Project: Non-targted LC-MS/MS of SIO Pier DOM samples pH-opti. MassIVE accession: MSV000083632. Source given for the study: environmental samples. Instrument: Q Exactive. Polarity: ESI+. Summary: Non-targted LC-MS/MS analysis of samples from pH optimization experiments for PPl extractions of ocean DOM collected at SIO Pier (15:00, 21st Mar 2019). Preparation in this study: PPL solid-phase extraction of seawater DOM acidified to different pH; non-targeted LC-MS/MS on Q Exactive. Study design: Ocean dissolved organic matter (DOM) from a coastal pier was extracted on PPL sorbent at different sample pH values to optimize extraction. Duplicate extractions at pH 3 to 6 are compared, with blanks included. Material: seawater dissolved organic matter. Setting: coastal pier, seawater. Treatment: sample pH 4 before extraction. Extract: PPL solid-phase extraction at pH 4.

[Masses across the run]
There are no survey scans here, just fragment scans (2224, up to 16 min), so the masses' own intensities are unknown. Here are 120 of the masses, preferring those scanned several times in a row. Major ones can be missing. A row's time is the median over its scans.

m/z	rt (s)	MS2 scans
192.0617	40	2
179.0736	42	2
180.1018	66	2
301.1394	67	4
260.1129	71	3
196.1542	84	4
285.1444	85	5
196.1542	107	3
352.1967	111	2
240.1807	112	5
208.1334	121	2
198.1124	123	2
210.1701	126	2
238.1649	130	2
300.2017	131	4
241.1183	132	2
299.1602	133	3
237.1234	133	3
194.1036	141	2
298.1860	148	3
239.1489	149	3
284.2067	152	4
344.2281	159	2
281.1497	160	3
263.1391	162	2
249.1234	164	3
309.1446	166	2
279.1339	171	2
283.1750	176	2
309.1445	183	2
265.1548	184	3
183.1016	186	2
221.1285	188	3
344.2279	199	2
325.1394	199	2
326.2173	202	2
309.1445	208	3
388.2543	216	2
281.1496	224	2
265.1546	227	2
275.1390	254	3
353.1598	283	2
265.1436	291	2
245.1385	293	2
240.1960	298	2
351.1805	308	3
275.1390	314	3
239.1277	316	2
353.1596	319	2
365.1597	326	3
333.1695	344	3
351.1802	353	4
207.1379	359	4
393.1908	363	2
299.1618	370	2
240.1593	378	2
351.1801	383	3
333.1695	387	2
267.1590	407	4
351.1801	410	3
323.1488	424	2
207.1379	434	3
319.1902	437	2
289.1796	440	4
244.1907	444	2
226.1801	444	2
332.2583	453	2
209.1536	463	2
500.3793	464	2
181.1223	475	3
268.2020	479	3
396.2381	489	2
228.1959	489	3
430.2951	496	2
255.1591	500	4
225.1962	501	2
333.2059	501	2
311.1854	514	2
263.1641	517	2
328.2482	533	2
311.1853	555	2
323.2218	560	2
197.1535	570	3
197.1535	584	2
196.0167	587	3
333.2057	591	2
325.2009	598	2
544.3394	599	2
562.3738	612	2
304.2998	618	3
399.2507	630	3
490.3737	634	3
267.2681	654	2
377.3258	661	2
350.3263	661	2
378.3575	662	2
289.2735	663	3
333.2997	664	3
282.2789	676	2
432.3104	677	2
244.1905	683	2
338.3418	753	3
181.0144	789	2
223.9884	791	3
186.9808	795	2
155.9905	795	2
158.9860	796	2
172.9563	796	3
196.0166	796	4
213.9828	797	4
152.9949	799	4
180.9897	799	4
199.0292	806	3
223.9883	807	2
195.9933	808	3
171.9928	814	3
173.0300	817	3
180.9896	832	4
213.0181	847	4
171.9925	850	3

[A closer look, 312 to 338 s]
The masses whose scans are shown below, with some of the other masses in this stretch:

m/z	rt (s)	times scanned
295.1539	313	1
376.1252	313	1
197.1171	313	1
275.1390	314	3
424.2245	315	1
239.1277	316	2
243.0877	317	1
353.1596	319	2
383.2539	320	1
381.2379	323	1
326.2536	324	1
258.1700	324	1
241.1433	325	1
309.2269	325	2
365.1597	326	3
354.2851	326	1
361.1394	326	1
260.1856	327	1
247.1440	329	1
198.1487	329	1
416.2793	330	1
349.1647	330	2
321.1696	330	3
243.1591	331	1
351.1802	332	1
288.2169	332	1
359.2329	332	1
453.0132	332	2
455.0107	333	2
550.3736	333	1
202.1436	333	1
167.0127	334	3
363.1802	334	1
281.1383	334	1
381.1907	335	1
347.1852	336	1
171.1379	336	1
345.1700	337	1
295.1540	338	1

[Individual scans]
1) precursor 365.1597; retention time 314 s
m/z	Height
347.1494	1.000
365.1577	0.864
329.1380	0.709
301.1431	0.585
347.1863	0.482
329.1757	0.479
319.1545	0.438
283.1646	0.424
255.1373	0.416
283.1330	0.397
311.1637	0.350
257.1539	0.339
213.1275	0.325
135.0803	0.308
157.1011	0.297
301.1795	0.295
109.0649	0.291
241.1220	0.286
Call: Likely formula C19H24O7 ([M+H]+, ion C19H25O7+).
Annotated peaks: 109.0649 C7H9O+; 135.0803 C9H11O+; 157.1011 C12H13+; 213.1275 C15H17O+; 241.1220 C16H17O2+; 255.1373 C17H19O2+; 257.1539 C17H21O2+; 283.1330 C18H19O3+; 301.1431 C18H21O4+ loss of CH2O2 + H2O; 319.1545 C18H23O5+ loss of CH2O2; 329.1380 C19H21O5+ loss of 2 H2O; 347.1494 C19H23O6+ loss of H2O; 365.1577 C19H25O7+ precursor

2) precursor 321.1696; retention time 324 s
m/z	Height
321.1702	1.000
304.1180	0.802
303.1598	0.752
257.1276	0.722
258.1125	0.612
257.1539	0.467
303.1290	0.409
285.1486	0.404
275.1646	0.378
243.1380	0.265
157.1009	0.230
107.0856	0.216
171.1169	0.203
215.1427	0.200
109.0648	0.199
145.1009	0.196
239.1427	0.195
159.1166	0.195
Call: Reads as calcium adduct ion (CaC12H29N2O5+).

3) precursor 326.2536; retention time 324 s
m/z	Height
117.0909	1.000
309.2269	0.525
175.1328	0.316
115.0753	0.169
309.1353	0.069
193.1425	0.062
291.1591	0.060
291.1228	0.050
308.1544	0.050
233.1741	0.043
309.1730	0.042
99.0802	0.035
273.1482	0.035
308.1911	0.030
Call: Likely formula C15H32O6 ([M+NH4]+, ion C15H36NO6+).
Annotated peaks: 115.0753 C6H11O2+; 117.0909 C6H13O2+; 175.1328 C9H19O3+; 193.1425 C9H21O4+; 233.1741 C12H25O4+; 309.2269 C15H33O6+ loss of NH3

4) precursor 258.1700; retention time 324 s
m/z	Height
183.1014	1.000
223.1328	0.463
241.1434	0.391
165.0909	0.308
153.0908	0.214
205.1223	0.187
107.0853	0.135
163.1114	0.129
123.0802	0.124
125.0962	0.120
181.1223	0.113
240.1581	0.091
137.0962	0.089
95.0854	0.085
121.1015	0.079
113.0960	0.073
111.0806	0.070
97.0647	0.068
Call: Ion formula C13H24NO4+; adduct and structure open.
Annotated peaks: 95.0854 C7H11+; 97.0647 C6H9O+; 107.0853 C8H11+; 111.0806 C7H11O+; 113.0960 C7H13O+; 121.1015 C9H13+; 123.0802 C8H11O+; 125.0962 C8H13O+; 137.0962 C9H13O+; 153.0908 C9H13O2+; 163.1114 C11H15O+; 165.0909 C10H13O2+; 181.1223 C11H17O2+ loss of C2H7NO2; 183.1014 C10H15O3+ loss of C3H9NO; 205.1223 C13H17O2+ loss of 2 H2O + NH3; 223.1328 C13H19O3+ loss of H2O + NH3; 241.1434 C13H21O4+ loss of NH3

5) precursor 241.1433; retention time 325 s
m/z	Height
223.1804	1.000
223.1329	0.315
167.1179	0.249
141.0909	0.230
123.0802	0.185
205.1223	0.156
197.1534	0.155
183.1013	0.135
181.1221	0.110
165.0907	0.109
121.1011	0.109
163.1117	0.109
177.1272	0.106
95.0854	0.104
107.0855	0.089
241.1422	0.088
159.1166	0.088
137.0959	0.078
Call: Likely formula C13H20O4 ([M+H]+, ion C13H21O4+).
Annotated peaks: 95.0854 C7H11+; 107.0855 C8H11+; 121.1011 C9H13+; 123.0802 C8H11O+; 137.0959 C9H13O+; 141.0909 C8H13O2+; 159.1166 C12H15+; 163.1117 C11H15O+ loss of C2H6O3; 165.0907 C10H13O2+ loss of C3H8O2; 177.1272 C12H17O+ loss of CH2O2 + H2O; 181.1221 C11H17O2+ loss of C2H4O2; 183.1013 C10H15O3+ loss of C3H6O; 197.1534 C12H21O2+ loss of CO2; 205.1223 C13H17O2+ loss of 2 H2O; 223.1329 C13H19O3+ loss of H2O; 241.1422 C13H21O4+ precursor

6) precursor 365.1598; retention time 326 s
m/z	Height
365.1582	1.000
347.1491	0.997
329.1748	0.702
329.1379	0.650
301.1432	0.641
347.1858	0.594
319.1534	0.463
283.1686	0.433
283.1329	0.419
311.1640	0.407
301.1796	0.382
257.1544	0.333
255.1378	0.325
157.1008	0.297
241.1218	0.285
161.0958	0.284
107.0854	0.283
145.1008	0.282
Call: Likely formula C19H24O7 ([M+H]+, ion C19H25O7+).
Annotated peaks: 107.0854 C8H11+; 145.1008 C11H13+; 157.1008 C12H13+; 161.0958 C11H13O+; 241.1218 C16H17O2+; 255.1378 C17H19O2+; 283.1329 C18H19O3+; 301.1432 C18H21O4+ loss of CH2O2 + H2O; 319.1534 C18H23O5+ loss of CH2O2; 329.1379 C19H21O5+ loss of 2 H2O; 347.1491 C19H23O6+ loss of H2O; 365.1582 C19H25O7+ precursor

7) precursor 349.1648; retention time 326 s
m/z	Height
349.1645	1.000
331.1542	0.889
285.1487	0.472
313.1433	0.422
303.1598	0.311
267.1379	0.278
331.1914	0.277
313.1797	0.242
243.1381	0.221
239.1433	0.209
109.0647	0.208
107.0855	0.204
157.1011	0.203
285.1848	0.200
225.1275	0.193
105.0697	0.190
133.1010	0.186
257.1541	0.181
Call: Likely formula C19H24O6 ([M+H]+, ion C19H25O6+).
Annotated peaks: 105.0697 C8H9+; 107.0855 C8H11+; 109.0647 C7H9O+; 133.1010 C10H13+; 157.1011 C12H13+; 225.1275 C16H17O+; 239.1433 C17H19O+; 243.1381 C16H19O2+; 257.1541 C17H21O2+ loss of C2H4O4; 267.1379 C18H19O2+; 285.1487 C18H21O3+ loss of CH2O2 + H2O; 303.1598 C18H23O4+ loss of CH2O2; 313.1433 C19H21O4+ loss of 2 H2O; 331.1542 C19H23O5+ loss of H2O; 349.1645 C19H25O6+ precursor

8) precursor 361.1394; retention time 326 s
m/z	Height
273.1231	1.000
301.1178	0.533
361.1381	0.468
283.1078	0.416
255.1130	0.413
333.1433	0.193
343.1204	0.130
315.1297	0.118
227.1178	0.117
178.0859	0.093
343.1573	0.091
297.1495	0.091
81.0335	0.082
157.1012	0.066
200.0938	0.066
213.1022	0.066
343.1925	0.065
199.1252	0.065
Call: Losses from the precursor: CO to 333.1433, C2H4O2 to 301.1178. Ranked ion formulas (unconfirmed): C18H21N2O6+, score 0.79. Top candidate: [M+H]+ of C18H20N2O6. Under C18H21N2O6+: assigned ions: 333.1433 C17H21N2O5+, 301.1178 C16H17N2O4+, 283.1078 C16H15N2O3+, 273.1231 C15H17N2O3+, 255.1130 C15H15N2O2+, 227.1178 C14H15N2O+, 213.1022 C13H13N2O+, 178.0859 C10H12NO2+, 157.1012 C12H13+, 81.0335 C5H5O+. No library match.

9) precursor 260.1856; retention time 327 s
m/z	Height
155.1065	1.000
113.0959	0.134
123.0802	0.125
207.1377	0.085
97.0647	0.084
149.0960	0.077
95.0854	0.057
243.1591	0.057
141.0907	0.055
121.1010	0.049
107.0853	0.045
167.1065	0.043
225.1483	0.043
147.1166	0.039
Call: Ion formula C13H26NO4+; adduct and structure open.
Annotated peaks: 95.0854 C7H11+; 97.0647 C6H9O+; 107.0853 C8H11+; 113.0959 C7H13O+; 121.1010 C9H13+; 123.0802 C8H11O+; 141.0907 C8H13O2+; 149.0960 C10H13O+; 155.1065 C9H15O2+; 167.1065 C10H15O2+; 207.1377 C13H19O2+ loss of 2 H2O + NH3; 225.1483 C13H21O3+ loss of H2O + NH3; 243.1591 C13H23O4+ loss of NH3

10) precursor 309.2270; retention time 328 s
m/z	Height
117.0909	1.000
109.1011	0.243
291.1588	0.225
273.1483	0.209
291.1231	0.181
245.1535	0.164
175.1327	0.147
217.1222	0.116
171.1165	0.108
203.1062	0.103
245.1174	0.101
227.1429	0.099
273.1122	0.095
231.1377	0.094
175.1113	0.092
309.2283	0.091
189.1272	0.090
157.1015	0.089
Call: Appears at about the same time as scan 3, and together they fit one molecule, C15H32O6, as [M+NH4]+ there and [M+H]+ here. That would make the ion C15H33O6+.
Candidates for C15H32O6 [M+H]+, with the chance of each: 10% PPG (5), CC(O)COC(C)COC(C)COC(C)COC(C)CO; 90% none of these
Annotated peaks: 109.1011 C8H13+; 117.0909 C6H13O2+; 157.1015 C12H13+; 175.1327 C9H19O3+; 309.2283 C15H33O6+ precursor

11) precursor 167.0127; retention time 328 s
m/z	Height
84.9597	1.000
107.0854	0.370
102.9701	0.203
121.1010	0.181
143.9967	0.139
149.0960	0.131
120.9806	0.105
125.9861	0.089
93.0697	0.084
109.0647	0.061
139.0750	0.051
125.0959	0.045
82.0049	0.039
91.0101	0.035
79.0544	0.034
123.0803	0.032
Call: Reads as inorganic or metal-containing ion. This scan alone may not settle the call.

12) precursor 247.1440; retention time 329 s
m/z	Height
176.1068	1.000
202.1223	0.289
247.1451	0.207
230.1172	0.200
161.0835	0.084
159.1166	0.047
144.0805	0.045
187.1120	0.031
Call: Ion formula C14H19N2O2+; adduct and structure open.
Annotated peaks: 144.0805 C10H10N+; 159.1166 C12H15+ loss of C2H4N2O2; 176.1068 C11H14NO+ loss of C3H5NO; 202.1223 C13H16NO+ loss of CH3NO; 230.1172 C14H16NO2+ loss of NH3; 247.1451 C14H19N2O2+ precursor

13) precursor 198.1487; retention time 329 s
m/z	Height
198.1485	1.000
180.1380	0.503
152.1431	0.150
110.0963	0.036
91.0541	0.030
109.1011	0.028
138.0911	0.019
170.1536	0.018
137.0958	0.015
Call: Ion formula C11H20NO2+; adduct and structure open.
Annotated peaks: 91.0541 C7H7+; 109.1011 C8H13+ loss of C3H7NO2; 110.0963 C7H12N+ loss of C4H8O2; 152.1431 C10H18N+ loss of CH2O2; 180.1380 C11H18NO+ loss of H2O; 198.1485 C11H20NO2+ precursor

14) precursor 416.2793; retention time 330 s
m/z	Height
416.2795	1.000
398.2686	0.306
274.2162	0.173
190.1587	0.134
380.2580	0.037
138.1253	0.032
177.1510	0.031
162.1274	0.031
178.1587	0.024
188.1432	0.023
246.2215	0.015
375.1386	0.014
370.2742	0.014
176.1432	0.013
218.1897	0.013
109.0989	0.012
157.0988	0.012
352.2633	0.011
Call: Likely formula C25H37NO4 ([M+H]+, ion C25H38NO4+).
Candidates for C25H37NO4 [M+H]+, with the chance of each: 9% Phomacin C, CC1=CC2C=C(C)C(C)C3C(CC(C)C)NC(=O)C23C(=O)C=CC(O)CC(CO)C1; 4% Cytochrysin B, CC1=CC2C=C(C)C(C)C3C(CC(C)C)NC(=O)C23OC(=O)C=CC(O)CC(C)C1; 87% none of these
Annotated peaks: 162.1274 C11H16N+; 176.1432 C12H18N+; 177.1510 C12H19N+•; 178.1587 C12H20N+; 188.1432 C13H18N+; 190.1587 C13H20N+; 218.1897 C15H24N+; 246.2215 C17H28N+; 274.2162 C18H28NO+; 370.2742 C24H36NO2+ loss of CH2O2; 380.2580 C25H34NO2+ loss of 2 H2O; 398.2686 C25H36NO3+ loss of H2O; 416.2795 C25H38NO4+ precursor

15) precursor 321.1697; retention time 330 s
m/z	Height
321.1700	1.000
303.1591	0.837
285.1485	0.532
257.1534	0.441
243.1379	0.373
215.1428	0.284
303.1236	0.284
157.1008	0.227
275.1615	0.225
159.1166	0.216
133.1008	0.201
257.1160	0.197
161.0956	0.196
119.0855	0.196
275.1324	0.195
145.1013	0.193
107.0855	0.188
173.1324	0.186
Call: Likely formula C18H24O5 ([M+H]+, ion C18H25O5+).
Annotated peaks: 107.0855 C8H11+; 119.0855 C9H11+; 133.1008 C10H13+; 145.1013 C11H13+; 157.1008 C12H13+; 159.1166 C12H15+; 161.0956 C11H13O+; 173.1324 C13H17+; 215.1428 C15H19O+; 243.1379 C16H19O2+ loss of C2H6O3; 257.1534 C17H21O2+ loss of CH2O2 + H2O; 285.1485 C18H21O3+ loss of 2 H2O; 303.1591 C18H23O4+ loss of H2O; 321.1700 C18H25O5+ precursor

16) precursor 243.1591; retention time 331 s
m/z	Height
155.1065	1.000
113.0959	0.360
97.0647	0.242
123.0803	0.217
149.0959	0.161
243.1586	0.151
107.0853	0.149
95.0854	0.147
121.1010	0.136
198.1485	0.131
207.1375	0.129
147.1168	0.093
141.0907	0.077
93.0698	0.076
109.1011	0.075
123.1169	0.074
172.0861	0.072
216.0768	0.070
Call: Likely formula C13H22O4 ([M+H]+, ion C13H23O4+).
Annotated peaks: 93.0698 C7H9+; 95.0854 C7H11+; 97.0647 C6H9O+; 107.0853 C8H11+; 109.1011 C8H13+; 113.0959 C7H13O+; 121.1010 C9H13+; 123.0803 C8H11O+; 123.1169 C9H15+; 141.0907 C8H13O2+; 147.1168 C11H15+; 149.0959 C10H13O+; 155.1065 C9H15O2+ loss of C4H8O2; 207.1375 C13H19O2+ loss of 2 H2O; 243.1586 C13H23O4+ precursor

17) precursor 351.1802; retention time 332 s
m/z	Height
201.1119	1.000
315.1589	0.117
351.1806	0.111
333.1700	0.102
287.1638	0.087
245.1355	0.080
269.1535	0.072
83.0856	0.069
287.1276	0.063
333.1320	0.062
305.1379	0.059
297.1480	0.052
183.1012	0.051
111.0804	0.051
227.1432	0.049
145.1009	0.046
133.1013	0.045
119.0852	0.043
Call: Ion formula C19H27O6+; adduct and structure open.
Annotated peaks: 83.0856 C6H11+; 111.0804 C7H11O+; 119.0852 C9H11+; 133.1013 C10H13+; 145.1009 C11H13+; 183.1012 C10H15O3+; 201.1119 C10H17O4+; 227.1432 C16H19O+; 269.1535 C18H21O2+; 287.1276 C17H19O4+; 287.1638 C18H23O3+ loss of CH2O2 + H2O; 297.1480 C19H21O3+ loss of 3 H2O; 305.1379 C17H21O5+ loss of C2H6O; 315.1589 C19H23O4+ loss of 2 H2O; 333.1700 C19H25O5+ loss of H2O; 351.1806 C19H27O6+ precursor

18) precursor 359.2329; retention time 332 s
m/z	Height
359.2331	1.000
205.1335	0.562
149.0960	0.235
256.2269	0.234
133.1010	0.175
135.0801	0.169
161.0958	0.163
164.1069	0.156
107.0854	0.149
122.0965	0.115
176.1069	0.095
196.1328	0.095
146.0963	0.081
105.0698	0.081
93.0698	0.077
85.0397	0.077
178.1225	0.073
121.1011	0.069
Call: Likely formula C21H30N2O3 ([M+H]+, ion C21H31N2O3+).
Annotated peaks: 85.0397 C3H5N2O+; 93.0698 C7H9+; 105.0698 C8H9+; 107.0854 C8H11+; 121.1011 C9H13+; 122.0965 C8H12N+; 133.1010 C10H13+; 135.0801 C9H11O+; 146.0963 C10H12N+; 149.0960 C10H13O+; 161.0958 C11H13O+; 164.1069 C10H14NO+; 176.1069 C11H14NO+; 178.1225 C11H16NO+; 196.1328 C11H18NO2+; 205.1335 C12H17N2O+; 359.2331 C21H31N2O3+ precursor

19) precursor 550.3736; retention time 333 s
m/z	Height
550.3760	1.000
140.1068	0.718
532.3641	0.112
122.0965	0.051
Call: Likely formula C31H51NO7 ([M+H]+, ion C31H52NO7+).
Annotated peaks: 122.0965 C8H12N+; 140.1068 C8H14NO+; 532.3641 C31H50NO6+ loss of H2O; 550.3760 C31H52NO7+ precursor

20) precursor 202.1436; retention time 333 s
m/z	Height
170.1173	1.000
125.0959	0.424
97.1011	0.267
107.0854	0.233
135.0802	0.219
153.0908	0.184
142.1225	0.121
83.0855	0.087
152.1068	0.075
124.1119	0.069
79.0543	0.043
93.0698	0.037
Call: Ion formula C10H20NO3+; adduct and structure open. Class: Fatty Acyls.
Annotated peaks: 79.0543 C6H7+; 83.0855 C6H11+; 97.1011 C7H13+; 107.0854 C8H11+; 124.1119 C8H14N+ loss of C2H6O3; 125.0959 C8H13O+ loss of C2H7NO2; 135.0802 C9H11O+; 142.1225 C8H16NO+ loss of C2H4O2; 152.1068 C9H14NO+; 153.0908 C9H13O2+; 170.1173 C9H16NO2+ loss of CH4O

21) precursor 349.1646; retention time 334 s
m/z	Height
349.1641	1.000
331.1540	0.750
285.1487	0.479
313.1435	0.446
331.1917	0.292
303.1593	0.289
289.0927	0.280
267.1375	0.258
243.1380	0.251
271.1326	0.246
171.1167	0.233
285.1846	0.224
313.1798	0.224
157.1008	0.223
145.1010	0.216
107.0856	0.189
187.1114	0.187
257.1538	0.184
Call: Likely formula C19H24O6 ([M+H]+, ion C19H25O6+).
Annotated peaks: 107.0856 C8H11+; 145.1010 C11H13+; 157.1008 C12H13+; 171.1167 C13H15+; 187.1114 C13H15O+; 243.1380 C16H19O2+; 257.1538 C17H21O2+ loss of C2H4O4; 267.1375 C18H19O2+; 271.1326 C17H19O3+ loss of C2H6O3; 285.1487 C18H21O3+ loss of CH2O2 + H2O; 303.1593 C18H23O4+ loss of CH2O2; 313.1435 C19H21O4+ loss of 2 H2O; 331.1540 C19H23O5+ loss of H2O; 349.1641 C19H25O6+ precursor

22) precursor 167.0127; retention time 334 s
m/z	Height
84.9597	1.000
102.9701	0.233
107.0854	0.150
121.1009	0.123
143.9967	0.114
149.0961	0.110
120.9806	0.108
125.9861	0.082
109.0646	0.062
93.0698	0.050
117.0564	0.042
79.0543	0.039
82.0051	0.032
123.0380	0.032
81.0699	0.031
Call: Reads as calcium adduct ion (CaC5H7N2O2+).

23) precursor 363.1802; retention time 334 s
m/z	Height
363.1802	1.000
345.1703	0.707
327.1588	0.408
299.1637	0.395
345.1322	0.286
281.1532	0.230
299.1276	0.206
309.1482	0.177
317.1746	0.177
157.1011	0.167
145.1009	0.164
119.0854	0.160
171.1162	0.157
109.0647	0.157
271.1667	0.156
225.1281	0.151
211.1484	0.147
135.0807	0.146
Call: Ion formula C20H27O6+; adduct and structure open.
Annotated peaks: 109.0647 C7H9O+; 119.0854 C9H11+; 135.0807 C9H11O+; 145.1009 C11H13+; 157.1011 C12H13+; 171.1162 C13H15+; 211.1484 C16H19+; 225.1281 C16H17O+; 281.1532 C19H21O2+; 299.1276 C18H19O4+; 299.1637 C19H23O3+ loss of CH2O2 + H2O; 309.1482 C20H21O3+ loss of 3 H2O; 317.1746 C19H25O4+ loss of CH2O2; 327.1588 C20H23O4+ loss of 2 H2O; 345.1703 C20H25O5+ loss of H2O; 363.1802 C20H27O6+ precursor

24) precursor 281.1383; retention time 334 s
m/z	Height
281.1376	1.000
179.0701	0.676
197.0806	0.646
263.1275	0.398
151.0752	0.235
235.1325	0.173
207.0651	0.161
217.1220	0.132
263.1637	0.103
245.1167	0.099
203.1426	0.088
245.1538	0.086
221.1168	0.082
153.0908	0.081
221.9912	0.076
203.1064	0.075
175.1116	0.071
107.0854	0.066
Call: Likely formula C15H20O5 ([M+H]+, ion C15H21O5+).
Annotated peaks: 107.0854 C8H11+; 151.0752 C9H11O2+; 153.0908 C9H13O2+; 175.1116 C12H15O+; 179.0701 C10H11O3+; 197.0806 C10H13O4+ loss of C5H8O; 203.1064 C13H15O2+ loss of C2H6O3; 203.1426 C14H19O+ loss of CH2O4; 207.0651 C11H11O4+ loss of C4H10O; 217.1220 C14H17O2+ loss of CH2O2 + H2O; 221.1168 C13H17O3+ loss of C2H4O2; 235.1325 C14H19O3+ loss of CH2O2; 245.1167 C15H17O3+ loss of 2 H2O; 263.1275 C15H19O4+ loss of H2O; 281.1376 C15H21O5+ precursor

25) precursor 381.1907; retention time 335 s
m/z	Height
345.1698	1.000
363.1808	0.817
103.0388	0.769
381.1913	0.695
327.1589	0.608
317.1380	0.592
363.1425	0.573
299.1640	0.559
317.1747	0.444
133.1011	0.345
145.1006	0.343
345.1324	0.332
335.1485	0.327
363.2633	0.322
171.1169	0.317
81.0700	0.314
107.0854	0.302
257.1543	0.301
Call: Likely formula C20H28O7 ([M+H]+, ion C20H29O7+).
Annotated peaks: 81.0700 C6H9+; 103.0388 C4H7O3+; 107.0854 C8H11+; 133.1011 C10H13+; 145.1006 C11H13+; 171.1169 C13H15+; 257.1543 C17H21O2+; 299.1640 C19H23O3+; 317.1380 C18H21O5+; 317.1747 C19H25O4+ loss of CH2O2 + H2O; 327.1589 C20H23O4+ loss of 3 H2O; 335.1485 C18H23O6+ loss of C2H6O; 345.1698 C20H25O5+ loss of 2 H2O; 363.1808 C20H27O6+ loss of H2O; 381.1913 C20H29O7+ precursor

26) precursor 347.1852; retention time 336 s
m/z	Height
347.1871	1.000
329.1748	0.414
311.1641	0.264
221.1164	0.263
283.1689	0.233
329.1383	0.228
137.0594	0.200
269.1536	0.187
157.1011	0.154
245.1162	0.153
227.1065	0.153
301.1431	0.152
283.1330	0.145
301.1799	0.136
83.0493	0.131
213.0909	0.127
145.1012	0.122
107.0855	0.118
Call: Ion formula C20H27O5+; adduct and structure open.
Annotated peaks: 83.0493 C5H7O+; 107.0855 C8H11+; 137.0594 C8H9O2+; 145.1012 C11H13+; 157.1011 C12H13+; 213.0909 C14H13O2+; 221.1164 C13H17O3+; 227.1065 C15H15O2+; 245.1162 C15H17O3+; 269.1536 C18H21O2+ loss of C2H6O3; 283.1330 C18H19O3+; 283.1689 C19H23O2+ loss of CH2O2 + H2O; 301.1431 C18H21O4+ loss of C2H6O; 301.1799 C19H25O3+ loss of CH2O2; 311.1641 C20H23O3+ loss of 2 H2O; 329.1748 C20H25O4+ loss of H2O; 347.1871 C20H27O5+ precursor

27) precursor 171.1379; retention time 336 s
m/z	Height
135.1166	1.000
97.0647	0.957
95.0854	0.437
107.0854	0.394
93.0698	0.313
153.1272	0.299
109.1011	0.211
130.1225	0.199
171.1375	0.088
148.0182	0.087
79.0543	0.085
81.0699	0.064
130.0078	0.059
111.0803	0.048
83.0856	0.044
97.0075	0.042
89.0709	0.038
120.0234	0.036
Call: Ion formula C10H19O2+; adduct and structure open.
Annotated peaks: 79.0543 C6H7+; 81.0699 C6H9+ loss of C4H10O2; 83.0856 C6H11+ loss of C4H8O2; 93.0698 C7H9+; 95.0854 C7H11+ loss of C3H8O2; 97.0647 C6H9O+ loss of C4H10O; 107.0854 C8H11+; 109.1011 C8H13+ loss of C2H6O2; 111.0803 C7H11O+ loss of C3H8O; 135.1166 C10H15+ loss of 2 H2O; 153.1272 C10H17O+ loss of H2O; 171.1375 C10H19O2+ precursor

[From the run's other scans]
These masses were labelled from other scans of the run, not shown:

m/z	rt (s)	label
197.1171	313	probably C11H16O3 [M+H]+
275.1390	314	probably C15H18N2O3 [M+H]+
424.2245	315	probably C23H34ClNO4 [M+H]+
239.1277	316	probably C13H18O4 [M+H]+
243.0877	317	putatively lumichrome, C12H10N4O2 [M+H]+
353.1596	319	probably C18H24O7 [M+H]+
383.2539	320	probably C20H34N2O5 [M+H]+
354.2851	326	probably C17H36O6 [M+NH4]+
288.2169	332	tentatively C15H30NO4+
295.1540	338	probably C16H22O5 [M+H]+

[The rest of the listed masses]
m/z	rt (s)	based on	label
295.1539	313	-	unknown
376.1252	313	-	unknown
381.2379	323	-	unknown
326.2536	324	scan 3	probably C15H32O6 [M+NH4]+
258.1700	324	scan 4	C13H24NO4+
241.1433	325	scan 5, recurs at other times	probably C13H20O4 [M+H]+ (perhaps background, or a peak's tail)
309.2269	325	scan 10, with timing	probably [M+H]+ of the molecule that gives 326.2536 (C15H32O6)
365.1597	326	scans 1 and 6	probably C19H24O7 [M+H]+
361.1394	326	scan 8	unknown
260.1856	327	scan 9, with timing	probably [M+NH4]+ of the molecule that gives 243.1591 (C13H22O4)
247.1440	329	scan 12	C14H19N2O2+
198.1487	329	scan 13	C11H20NO2+
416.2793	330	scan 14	probably C25H37NO4 [M+H]+
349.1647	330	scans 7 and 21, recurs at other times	probably C19H24O6 [M+H]+ (perhaps background, or a peak's tail)
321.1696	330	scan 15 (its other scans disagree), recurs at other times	probably C18H24O5 [M+H]+ (perhaps background, or a peak's tail)
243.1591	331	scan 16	probably C13H22O4 [M+H]+
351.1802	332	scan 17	C19H27O6+
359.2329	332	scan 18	probably C21H30N2O3 [M+H]+
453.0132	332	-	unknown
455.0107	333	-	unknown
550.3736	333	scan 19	probably C31H51NO7 [M+H]+
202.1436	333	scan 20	C10H20NO3+
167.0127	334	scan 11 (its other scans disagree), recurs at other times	probably an inorganic or metal-containing ion (perhaps background, or a peak's tail)
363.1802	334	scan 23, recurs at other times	C20H27O6+ (perhaps background, or a peak's tail)
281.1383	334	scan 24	probably C15H20O5 [M+H]+
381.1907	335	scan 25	probably C20H28O7 [M+H]+
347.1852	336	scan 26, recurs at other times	C20H27O5+ (perhaps background, or a peak's tail)
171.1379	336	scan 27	C10H19O2+
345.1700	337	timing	probably [M+H-2H2O]+ of the molecule that gives 381.1907 (C20H28O7)

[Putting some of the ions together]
- At 324 s, 2 masses probably come from one molecule, C15H32O6: 326.2536 [M+NH4]+ and 309.2269 [M+H]+.
- At 331 s, 2 masses probably come from one molecule, C13H22O4: 243.1591 [M+H]+ and 260.1856 [M+NH4]+.
- At 335 s, 2 masses probably come from one molecule, C20H28O7: 381.1907 [M+H]+ and 345.1700 [M+H-2H2O]+.